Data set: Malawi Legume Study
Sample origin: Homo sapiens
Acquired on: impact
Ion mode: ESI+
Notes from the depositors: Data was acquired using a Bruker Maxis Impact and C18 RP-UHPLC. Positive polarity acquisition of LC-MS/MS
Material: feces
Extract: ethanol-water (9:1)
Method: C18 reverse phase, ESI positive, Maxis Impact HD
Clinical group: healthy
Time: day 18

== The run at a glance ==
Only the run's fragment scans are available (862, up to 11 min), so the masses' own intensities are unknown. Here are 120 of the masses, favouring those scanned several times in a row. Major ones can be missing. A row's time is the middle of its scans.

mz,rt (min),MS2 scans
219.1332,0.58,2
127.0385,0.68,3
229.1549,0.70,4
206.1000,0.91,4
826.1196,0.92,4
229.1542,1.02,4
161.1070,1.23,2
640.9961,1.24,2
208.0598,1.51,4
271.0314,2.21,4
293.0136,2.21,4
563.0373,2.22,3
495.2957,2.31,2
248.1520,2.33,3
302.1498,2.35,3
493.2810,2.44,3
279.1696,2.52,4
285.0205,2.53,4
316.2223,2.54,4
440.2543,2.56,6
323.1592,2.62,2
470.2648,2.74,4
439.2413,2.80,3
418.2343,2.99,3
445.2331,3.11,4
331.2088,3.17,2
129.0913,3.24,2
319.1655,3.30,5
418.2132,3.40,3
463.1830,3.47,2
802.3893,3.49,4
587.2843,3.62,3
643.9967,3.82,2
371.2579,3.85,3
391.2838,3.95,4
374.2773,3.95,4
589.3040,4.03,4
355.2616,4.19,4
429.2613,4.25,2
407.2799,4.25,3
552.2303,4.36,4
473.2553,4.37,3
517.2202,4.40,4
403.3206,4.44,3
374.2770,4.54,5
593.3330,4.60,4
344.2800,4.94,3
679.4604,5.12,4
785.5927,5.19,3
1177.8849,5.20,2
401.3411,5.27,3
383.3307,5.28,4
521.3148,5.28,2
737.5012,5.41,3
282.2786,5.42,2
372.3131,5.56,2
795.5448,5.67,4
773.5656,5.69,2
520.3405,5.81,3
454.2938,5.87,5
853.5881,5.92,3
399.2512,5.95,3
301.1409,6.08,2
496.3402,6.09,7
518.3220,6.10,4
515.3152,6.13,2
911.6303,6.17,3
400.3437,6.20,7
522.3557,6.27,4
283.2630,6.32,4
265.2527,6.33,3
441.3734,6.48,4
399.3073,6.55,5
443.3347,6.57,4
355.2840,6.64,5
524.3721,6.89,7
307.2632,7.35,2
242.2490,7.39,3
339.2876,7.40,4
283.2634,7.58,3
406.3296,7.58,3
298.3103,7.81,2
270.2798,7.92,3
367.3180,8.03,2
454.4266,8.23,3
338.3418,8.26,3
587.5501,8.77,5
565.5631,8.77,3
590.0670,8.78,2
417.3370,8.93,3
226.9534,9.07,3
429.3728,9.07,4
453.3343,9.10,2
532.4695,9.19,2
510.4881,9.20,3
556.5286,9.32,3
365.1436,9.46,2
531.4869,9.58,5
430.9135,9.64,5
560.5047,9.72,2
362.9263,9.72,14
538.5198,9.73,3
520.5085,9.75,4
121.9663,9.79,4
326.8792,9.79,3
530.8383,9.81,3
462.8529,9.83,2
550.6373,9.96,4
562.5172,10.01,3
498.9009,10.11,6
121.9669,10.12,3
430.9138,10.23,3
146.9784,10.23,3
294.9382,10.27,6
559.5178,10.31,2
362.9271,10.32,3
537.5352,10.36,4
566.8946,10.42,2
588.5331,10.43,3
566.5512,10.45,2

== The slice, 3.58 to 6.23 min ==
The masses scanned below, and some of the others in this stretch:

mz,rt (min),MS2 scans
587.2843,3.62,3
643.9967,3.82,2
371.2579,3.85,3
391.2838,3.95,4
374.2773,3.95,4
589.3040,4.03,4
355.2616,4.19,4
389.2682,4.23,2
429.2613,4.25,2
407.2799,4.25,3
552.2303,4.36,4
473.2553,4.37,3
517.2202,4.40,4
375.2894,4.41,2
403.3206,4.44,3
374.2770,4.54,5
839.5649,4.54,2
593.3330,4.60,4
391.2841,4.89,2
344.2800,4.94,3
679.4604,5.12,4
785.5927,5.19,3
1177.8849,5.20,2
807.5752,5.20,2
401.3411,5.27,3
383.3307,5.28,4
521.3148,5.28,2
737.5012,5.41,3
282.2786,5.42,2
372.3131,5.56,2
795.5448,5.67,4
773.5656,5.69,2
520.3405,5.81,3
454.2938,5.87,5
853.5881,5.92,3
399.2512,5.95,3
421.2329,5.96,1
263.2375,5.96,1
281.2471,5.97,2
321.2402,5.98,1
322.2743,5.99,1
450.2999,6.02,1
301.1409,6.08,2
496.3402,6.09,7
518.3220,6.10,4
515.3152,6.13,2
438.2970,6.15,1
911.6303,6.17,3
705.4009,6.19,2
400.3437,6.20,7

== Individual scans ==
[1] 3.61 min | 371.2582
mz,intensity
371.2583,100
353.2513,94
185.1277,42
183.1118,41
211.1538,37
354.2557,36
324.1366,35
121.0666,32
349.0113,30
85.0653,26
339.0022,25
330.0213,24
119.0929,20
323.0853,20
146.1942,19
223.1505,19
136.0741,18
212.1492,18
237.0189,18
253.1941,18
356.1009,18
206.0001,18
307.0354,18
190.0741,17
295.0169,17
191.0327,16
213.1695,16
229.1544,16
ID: Ion formula C24H35O3+; adduct and structure open. Much of the strong signal is not assigned to this ion.

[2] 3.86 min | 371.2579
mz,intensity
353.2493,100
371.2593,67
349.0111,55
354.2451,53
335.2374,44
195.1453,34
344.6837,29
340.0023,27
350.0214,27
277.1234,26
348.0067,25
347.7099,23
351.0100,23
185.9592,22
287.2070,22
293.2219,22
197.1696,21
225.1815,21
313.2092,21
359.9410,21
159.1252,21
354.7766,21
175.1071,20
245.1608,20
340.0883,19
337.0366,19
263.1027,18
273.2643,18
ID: Tentative composition C24H35O3+. Much of the strong signal is not assigned to this ion.

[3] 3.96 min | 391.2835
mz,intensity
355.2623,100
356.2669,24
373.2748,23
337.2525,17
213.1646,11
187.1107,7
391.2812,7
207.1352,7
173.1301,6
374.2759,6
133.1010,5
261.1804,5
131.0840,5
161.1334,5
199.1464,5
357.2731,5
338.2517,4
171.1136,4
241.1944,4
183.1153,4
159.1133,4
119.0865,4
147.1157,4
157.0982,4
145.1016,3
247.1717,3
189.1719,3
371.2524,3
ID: [M+H-H2O]+ of C24H40O5; probably cholic acid, CC(CCC(=O)O)C1CCC2C3C(O)CC4CC(O)CCC4(C)C3CC(O)C12C or a near isomer. (p = 0.75).
Chance of each structure: cholic acid, CC(CCC(=O)O)C1CCC2C3C(O)CC4CC(O)CCC4(C)C3CC(O)C12C as [M+H-H2O]+, p=36%; CC(CCC(=O)O)C1CCC2C3CCC4CC(O)CCC4(C)C34OC4CC12C as [M+H]+, p=4%; 3beta-Hydroxy-11-oxo-5beta-cholan-24-oic Acid, CC(CCC(=O)O)C1CCC2C3CCC4CC(O)CCC4(C)C3C(=O)CC12C as [M+H]+, p=4%; CC(CCC(=O)O)C1CCC2C3C(O)CC4CC(O)CCC4(C)C3C(O)CC12C as [M+H-H2O]+, p=4%; 3alpha,12alpha,15alpha-Trihydroxy-5beta-cholan-24-oic Acid, CC(CCC(=O)O)C1CC(O)C2C3CCC4CC(O)CCC4(C)C3CC(O)C12C as [M+H-H2O]+, p=4%; not listed, p=48%
Assigned peaks: 133.1010 = C10H13+; 161.1334 = C12H17+; 187.1107 = C13H15O+; 213.1646 = C16H21+ (loss of C8H18O4); 337.2525 = C24H33O+ (loss of 3 H2O); 355.2623 = C24H35O2+ (loss of 2 H2O); 373.2748 = C24H37O3+ (loss of H2O); 391.2812 = C24H39O4+ (precursor)

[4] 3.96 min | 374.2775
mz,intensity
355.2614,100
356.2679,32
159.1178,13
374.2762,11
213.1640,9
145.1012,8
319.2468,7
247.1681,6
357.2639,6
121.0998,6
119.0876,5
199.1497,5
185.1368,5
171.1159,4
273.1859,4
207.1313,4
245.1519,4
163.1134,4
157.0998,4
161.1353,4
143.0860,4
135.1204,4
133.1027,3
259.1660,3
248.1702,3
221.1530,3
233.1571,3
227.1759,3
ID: Precursor loses H2O to 356.2679. Fragments with one fitting formula: 159.1178 C12H15+, 145.1012 C11H13+. Ranked ion formulas (unconfirmed): C22H36N3O2+, score 0.23. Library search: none.

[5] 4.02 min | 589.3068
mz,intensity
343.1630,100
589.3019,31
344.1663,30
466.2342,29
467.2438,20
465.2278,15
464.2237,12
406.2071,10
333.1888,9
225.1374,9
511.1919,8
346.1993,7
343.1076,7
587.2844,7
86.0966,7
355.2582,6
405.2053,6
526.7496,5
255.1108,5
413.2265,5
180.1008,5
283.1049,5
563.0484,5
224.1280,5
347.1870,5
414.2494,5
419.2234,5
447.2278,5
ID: Ion C33H41N4O6+, likely [M+H]+ of C33H40N4O6; structure open. This scan alone may not settle the call. (p = 0.73).
Chance of each structure for C33H40N4O6 [M+H]+: C=CC1=C(C)C(CC2=NC(=Cc3[nH]c(CC4NC(=O)C(C)=C4CC)c(C)c3CCC(=O)O)C(CCC(=O)O)=C2C)NC1=O, p=35%; C=CC1=C(C)C(=O)NC1CC1=NC(=Cc2[nH]c(CC3NC(=O)C(CC)=C3C)c(C)c2CCC(=O)O)C(CCC(=O)O)=C1C, p=4%; not listed, p=61%
Assigned peaks: 86.0966 = C5H12N+; 224.1280 = C12H18NO3+; 225.1374 = C15H17N2+; 283.1049 = C11H15N4O5+; 343.1076 = C21H15N2O3+; 419.2234 = C27H31O4+ (loss of C6H10N4O2); 447.2278 = C27H31N2O4+ (loss of C6H10N2O2); 464.2237 = C31H30NO3+; 465.2278 = C28H33O6+ (loss of C5H8N4); 589.3019 = C33H41N4O6+ (precursor)

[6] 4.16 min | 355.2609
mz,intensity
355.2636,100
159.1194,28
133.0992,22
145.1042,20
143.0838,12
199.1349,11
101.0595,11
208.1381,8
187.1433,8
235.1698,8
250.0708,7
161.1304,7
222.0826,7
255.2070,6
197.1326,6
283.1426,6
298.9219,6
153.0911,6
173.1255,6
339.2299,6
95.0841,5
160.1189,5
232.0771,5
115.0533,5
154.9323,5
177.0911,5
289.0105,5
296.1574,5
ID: Tentative composition C24H35O2+. This scan alone may not settle the call.

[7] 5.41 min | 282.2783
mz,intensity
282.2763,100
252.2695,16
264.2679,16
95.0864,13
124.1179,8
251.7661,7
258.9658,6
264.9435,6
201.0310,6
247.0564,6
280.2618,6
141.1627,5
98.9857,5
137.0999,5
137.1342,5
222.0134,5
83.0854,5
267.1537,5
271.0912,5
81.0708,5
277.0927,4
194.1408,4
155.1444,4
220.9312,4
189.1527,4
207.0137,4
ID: Precursor loses H2O to 264.2679. Ranked ion formulas (unconfirmed): C18H36NO+, score 0.86. Assuming C18H36NO+: assigned product ions: 264.2679 C18H34N+, 252.2695 C17H34N+, 155.1444 C10H19O+, 141.1627 C10H21+, 95.0864 C7H11+, 83.0854 C6H11+, 81.0708 C6H9+. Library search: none.

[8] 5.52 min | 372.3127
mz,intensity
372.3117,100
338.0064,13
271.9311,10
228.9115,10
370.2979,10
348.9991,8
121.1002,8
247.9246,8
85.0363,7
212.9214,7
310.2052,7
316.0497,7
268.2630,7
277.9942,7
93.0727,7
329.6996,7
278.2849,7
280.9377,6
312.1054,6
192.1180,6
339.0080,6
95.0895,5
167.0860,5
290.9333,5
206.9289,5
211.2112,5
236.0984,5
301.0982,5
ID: Ion formula C21H42NO4+; adduct and structure open. This scan alone may not settle the call.

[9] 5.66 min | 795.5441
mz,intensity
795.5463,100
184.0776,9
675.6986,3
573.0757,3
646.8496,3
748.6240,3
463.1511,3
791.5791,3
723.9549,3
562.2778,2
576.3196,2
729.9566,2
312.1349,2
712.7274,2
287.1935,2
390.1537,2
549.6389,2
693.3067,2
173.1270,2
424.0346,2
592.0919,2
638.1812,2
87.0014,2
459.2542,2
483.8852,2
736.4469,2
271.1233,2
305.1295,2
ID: Tentative composition C39H80NaO14+. Another ion of the same compound would help confirm this.

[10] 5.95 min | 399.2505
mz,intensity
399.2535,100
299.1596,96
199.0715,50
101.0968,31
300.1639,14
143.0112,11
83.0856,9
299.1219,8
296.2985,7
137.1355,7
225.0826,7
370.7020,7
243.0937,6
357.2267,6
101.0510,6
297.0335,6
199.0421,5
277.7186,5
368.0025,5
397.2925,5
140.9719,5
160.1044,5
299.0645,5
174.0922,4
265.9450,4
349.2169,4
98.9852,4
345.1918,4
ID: [M+H]+ of C18H39O7P; a weak lead is Tri(butoxyethyl)phosphate, CCCCOCCOP(=O)(OCCOCCCC)OCCOCCCC or something close to it. This scan alone may not settle the call. (p = 0.65).
Chance of each structure for C18H39O7P [M+H]+: Tri(butoxyethyl)phosphate, CCCCOCCOP(=O)(OCCOCCCC)OCCOCCCC, p=67%; tris[1-(2-methylpropoxy)ethyl] phosphate, CC(C)COC(C)OP(=O)(OC(C)OCC(C)C)OC(C)OCC(C)C, p=6%; not listed, p=27%
Assigned peaks: 83.0856 = C6H11+; 98.9852 = H4O4P+; 101.0968 = C6H13O+; 143.0112 = C2H8O5P+; 199.0715 = C6H16O5P+; 299.1596 = C12H28O6P+ (loss of C6H12O); 399.2535 = C18H40O7P+ (precursor)

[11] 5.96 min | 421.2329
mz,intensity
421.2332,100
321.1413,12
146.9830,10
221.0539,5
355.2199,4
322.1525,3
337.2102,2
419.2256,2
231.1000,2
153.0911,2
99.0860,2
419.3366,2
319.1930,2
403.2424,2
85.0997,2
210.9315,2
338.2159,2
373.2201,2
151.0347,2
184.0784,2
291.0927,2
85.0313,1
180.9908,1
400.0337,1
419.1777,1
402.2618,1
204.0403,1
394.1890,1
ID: Appears at about the same time as scan 10, and the two masses fit one molecule, C18H39O7P, as [M+H]+ there and [M+Na]+ here. [M+Na]+ of C18H39O7P; best candidate, uncertain: Tri(butoxyethyl)phosphate, CCCCOCCOP(=O)(OCCOCCCC)OCCOCCCC.

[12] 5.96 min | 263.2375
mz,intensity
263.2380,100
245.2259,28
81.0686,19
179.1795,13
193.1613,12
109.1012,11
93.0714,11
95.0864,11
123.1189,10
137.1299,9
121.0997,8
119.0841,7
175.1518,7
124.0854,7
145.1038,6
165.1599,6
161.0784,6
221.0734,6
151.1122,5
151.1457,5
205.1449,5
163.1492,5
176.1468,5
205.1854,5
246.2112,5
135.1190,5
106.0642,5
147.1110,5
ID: Ion formula C18H31O+; adduct and structure open.

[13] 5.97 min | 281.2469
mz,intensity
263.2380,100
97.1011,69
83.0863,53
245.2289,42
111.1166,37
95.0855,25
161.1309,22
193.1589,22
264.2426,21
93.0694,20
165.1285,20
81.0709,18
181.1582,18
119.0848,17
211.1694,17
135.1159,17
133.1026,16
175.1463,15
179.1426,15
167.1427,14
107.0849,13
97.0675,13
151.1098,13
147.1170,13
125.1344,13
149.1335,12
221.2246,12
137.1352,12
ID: Ion C18H33O2+, likely [M+H]+ of C18H32O2; structure open. (p = 0.82).
Assigned peaks: 81.0709 = C6H9+; 83.0863 = C6H11+ (loss of C12H22O2); 93.0694 = C7H9+ (loss of C11H24O2); 95.0855 = C7H11+ (loss of C11H22O2); 97.1011 = C7H13+ (loss of C11H20O2); 107.0849 = C8H11+ (loss of C10H22O2); 111.1166 = C8H15+ (loss of C10H18O2); 119.0848 = C9H11+; 135.1159 = C10H15+ (loss of C8H18O2); 147.1170 = C11H15+; 149.1335 = C11H17+ (loss of C7H16O2); 165.1285 = C11H17O+ (loss of C7H16O); 167.1427 = C11H19O+ (loss of C7H14O); 179.1426 = C12H19O+ (loss of C6H14O); 181.1582 = C12H21O+ (loss of C6H12O); 193.1589 = C13H21O+ (loss of C5H12O); 211.1694 = C13H23O2+ (loss of C5H10); 263.2380 = C18H31O+ (loss of H2O)

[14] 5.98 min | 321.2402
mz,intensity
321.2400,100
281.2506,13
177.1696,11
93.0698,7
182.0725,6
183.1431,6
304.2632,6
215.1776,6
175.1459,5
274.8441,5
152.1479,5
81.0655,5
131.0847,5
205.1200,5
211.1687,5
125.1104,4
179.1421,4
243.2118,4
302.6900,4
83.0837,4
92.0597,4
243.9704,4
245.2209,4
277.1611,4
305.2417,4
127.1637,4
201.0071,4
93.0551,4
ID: Tentative composition C20H33O3+. This scan alone may not settle the call.

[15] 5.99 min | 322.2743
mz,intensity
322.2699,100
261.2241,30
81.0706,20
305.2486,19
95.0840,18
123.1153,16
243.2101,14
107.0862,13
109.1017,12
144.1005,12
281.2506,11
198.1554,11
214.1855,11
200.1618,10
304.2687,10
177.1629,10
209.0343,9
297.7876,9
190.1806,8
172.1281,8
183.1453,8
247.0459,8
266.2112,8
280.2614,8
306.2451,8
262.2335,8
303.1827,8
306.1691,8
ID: Precursor loses NH3 to 305.2486, C4H8 to 266.2112. Fragments with one fitting formula: 109.1017 C8H13+, 107.0862 C8H11+, 81.0706 C6H9+. Formula: undetermined. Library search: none.

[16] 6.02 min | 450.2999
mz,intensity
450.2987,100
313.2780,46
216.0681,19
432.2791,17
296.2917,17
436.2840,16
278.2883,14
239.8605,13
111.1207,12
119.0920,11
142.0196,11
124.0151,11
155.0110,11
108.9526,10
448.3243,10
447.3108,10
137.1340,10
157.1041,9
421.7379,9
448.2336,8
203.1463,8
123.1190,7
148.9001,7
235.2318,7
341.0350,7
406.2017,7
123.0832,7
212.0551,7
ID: Tentative composition C22H45NO6P+. This scan alone may not settle the call.

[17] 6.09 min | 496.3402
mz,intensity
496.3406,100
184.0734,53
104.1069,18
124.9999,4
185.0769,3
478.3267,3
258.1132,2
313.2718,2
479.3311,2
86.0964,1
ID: lysophosphatidylcholine; LPC 16:0; C24H50NO7P; [M+H]+.
Assigned peaks: 104.1069 = C5H14NO+; 124.9999 = C2H6O4P+; 184.0734 = C5H15NO4P+; 478.3267 = C24H49NO6P+ (loss of H2O); 496.3406 = C24H51NO7P+ (precursor)

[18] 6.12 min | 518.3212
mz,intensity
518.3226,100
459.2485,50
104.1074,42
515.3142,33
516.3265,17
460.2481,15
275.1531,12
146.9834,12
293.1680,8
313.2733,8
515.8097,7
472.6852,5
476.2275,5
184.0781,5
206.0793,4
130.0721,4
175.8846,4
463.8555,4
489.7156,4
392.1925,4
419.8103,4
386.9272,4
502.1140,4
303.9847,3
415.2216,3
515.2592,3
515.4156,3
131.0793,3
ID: Appears at about the same time as scan 17, and together they fit one molecule, C24H50NO7P, as [M+H]+ there and [M+Na]+ here. Tentatively the lipid LPC 16:0 (C24H50NO7P, [M+Na]+). (p = 0.62).
Assigned peaks: 104.1074 = C5H14NO+; 146.9834 = C4H4O4P+; 313.2733 = C19H37O3+; 415.2216 = C19H37NaO6P+ (loss of C5H13NO); 459.2485 = C21H41NaO7P+ (loss of C3H9N); 518.3226 = C24H50NNaO7P+ (precursor)

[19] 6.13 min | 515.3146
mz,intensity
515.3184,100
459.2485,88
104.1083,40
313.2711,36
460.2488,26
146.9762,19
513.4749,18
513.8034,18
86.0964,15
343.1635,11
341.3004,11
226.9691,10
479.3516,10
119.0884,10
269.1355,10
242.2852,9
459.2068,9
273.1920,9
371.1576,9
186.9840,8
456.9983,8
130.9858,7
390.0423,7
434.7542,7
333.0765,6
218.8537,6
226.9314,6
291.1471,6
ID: Fragments with one fitting formula: 104.1083 C5H14NO+, 86.0964 C5H12N+. Formula: undetermined. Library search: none.

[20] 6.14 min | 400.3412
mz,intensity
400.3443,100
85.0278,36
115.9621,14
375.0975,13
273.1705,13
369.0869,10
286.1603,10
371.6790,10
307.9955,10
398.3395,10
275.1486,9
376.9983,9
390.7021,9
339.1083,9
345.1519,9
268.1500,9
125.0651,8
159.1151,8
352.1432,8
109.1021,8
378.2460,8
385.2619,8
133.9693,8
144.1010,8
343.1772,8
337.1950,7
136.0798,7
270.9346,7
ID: Tentative composition C23H46NO4+.

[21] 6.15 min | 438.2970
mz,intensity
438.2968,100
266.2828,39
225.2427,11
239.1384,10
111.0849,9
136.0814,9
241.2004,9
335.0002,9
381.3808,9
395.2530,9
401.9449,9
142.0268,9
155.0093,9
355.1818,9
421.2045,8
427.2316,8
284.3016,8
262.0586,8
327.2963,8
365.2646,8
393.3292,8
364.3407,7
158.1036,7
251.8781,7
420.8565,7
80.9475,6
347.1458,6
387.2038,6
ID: Ion formula C21H45NO6P+; adduct and structure open. This scan alone may not settle the call.

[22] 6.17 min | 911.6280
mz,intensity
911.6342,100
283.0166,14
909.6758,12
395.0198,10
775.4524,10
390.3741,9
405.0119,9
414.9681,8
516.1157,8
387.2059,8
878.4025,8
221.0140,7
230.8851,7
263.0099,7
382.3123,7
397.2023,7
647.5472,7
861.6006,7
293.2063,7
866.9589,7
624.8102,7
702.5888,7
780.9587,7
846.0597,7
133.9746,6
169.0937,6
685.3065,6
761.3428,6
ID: Tentative composition C45H92NaO16+. Another ion of the same compound would help confirm this.

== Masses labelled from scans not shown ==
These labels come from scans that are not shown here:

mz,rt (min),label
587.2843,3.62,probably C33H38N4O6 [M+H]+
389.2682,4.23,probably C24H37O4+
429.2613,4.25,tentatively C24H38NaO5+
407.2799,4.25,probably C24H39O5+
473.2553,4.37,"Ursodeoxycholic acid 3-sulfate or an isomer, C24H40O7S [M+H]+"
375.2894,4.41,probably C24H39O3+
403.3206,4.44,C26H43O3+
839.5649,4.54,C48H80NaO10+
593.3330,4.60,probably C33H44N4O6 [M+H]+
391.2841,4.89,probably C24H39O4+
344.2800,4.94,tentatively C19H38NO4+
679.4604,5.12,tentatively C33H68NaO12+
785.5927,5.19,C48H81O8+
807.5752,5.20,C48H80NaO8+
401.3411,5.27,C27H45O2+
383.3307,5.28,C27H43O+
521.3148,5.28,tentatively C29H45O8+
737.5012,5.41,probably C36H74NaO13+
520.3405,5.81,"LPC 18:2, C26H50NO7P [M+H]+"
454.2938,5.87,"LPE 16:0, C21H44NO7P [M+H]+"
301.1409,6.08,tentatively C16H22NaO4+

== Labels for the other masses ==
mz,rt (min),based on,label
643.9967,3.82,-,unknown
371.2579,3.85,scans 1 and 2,probably C24H35O3+ (the spectrum may be mixed)
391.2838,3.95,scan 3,"likely cholic acid or an isomer, C24H40O5 [M+H-H2O]+"
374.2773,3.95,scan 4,unknown
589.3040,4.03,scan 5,probably C33H40N4O6 [M+H]+
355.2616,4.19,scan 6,tentatively C24H35O2+
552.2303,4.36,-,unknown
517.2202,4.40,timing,probably [M+2Na-H]+ of the molecule that gives 473.2553 (Ursodeoxycholic acid 3-sulfate or an isomer)
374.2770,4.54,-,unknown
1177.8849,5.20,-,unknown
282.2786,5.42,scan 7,unknown
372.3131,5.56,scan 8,probably C21H42NO4+
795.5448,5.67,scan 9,tentatively C39H80NaO14+
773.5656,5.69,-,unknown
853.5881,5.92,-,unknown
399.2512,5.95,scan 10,"tentatively Tri(butoxyethyl)phosphate or an isomer, C18H39O7P [M+H]+, usually a lab contaminant"
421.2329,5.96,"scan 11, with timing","probably [M+Na]+ of the molecule that gives 399.2512 (tentatively Tri(butoxyethyl)phosphate or an isomer), usually a lab contaminant"
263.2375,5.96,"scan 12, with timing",probably [M+H-H2O]+ of the molecule that gives 281.2471 (C18H32O2)
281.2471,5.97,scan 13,probably C18H32O2 [M+H]+
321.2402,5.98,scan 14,tentatively C20H33O3+
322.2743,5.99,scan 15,unknown
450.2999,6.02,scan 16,tentatively C22H45NO6P+
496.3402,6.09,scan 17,"LPC 16:0, C24H50NO7P [M+H]+"
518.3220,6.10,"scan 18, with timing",probably [M+Na]+ of the molecule that gives 496.3402 (LPC 16:0)
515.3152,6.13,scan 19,unknown
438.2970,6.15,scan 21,probably C21H45NO6P+
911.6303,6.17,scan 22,tentatively C45H92NaO16+
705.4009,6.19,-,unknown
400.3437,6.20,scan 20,tentatively C23H46NO4+

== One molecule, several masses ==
- At 4.37 min, 2 masses probably come from one molecule, Ursodeoxycholic acid 3-sulfate or an isomer (C24H40O7S): 473.2553 [M+H]+ and 517.2202 [M+2Na-H]+.
- At 5.95 min, 2 masses probably come from one molecule, tentatively Tri(butoxyethyl)phosphate or an isomer (C18H39O7P), usually a lab contaminant: 399.2512 [M+H]+ and 421.2329 [M+Na]+.
- At 5.97 min, 2 masses probably come from one molecule, C18H32O2: 281.2471 [M+H]+ and 263.2375 [M+H-H2O]+.
- At 6.09 min, 2 masses probably come from one molecule, LPC 16:0 (C24H50NO7P): 496.3402 [M+H]+ and 518.3220 [M+Na]+.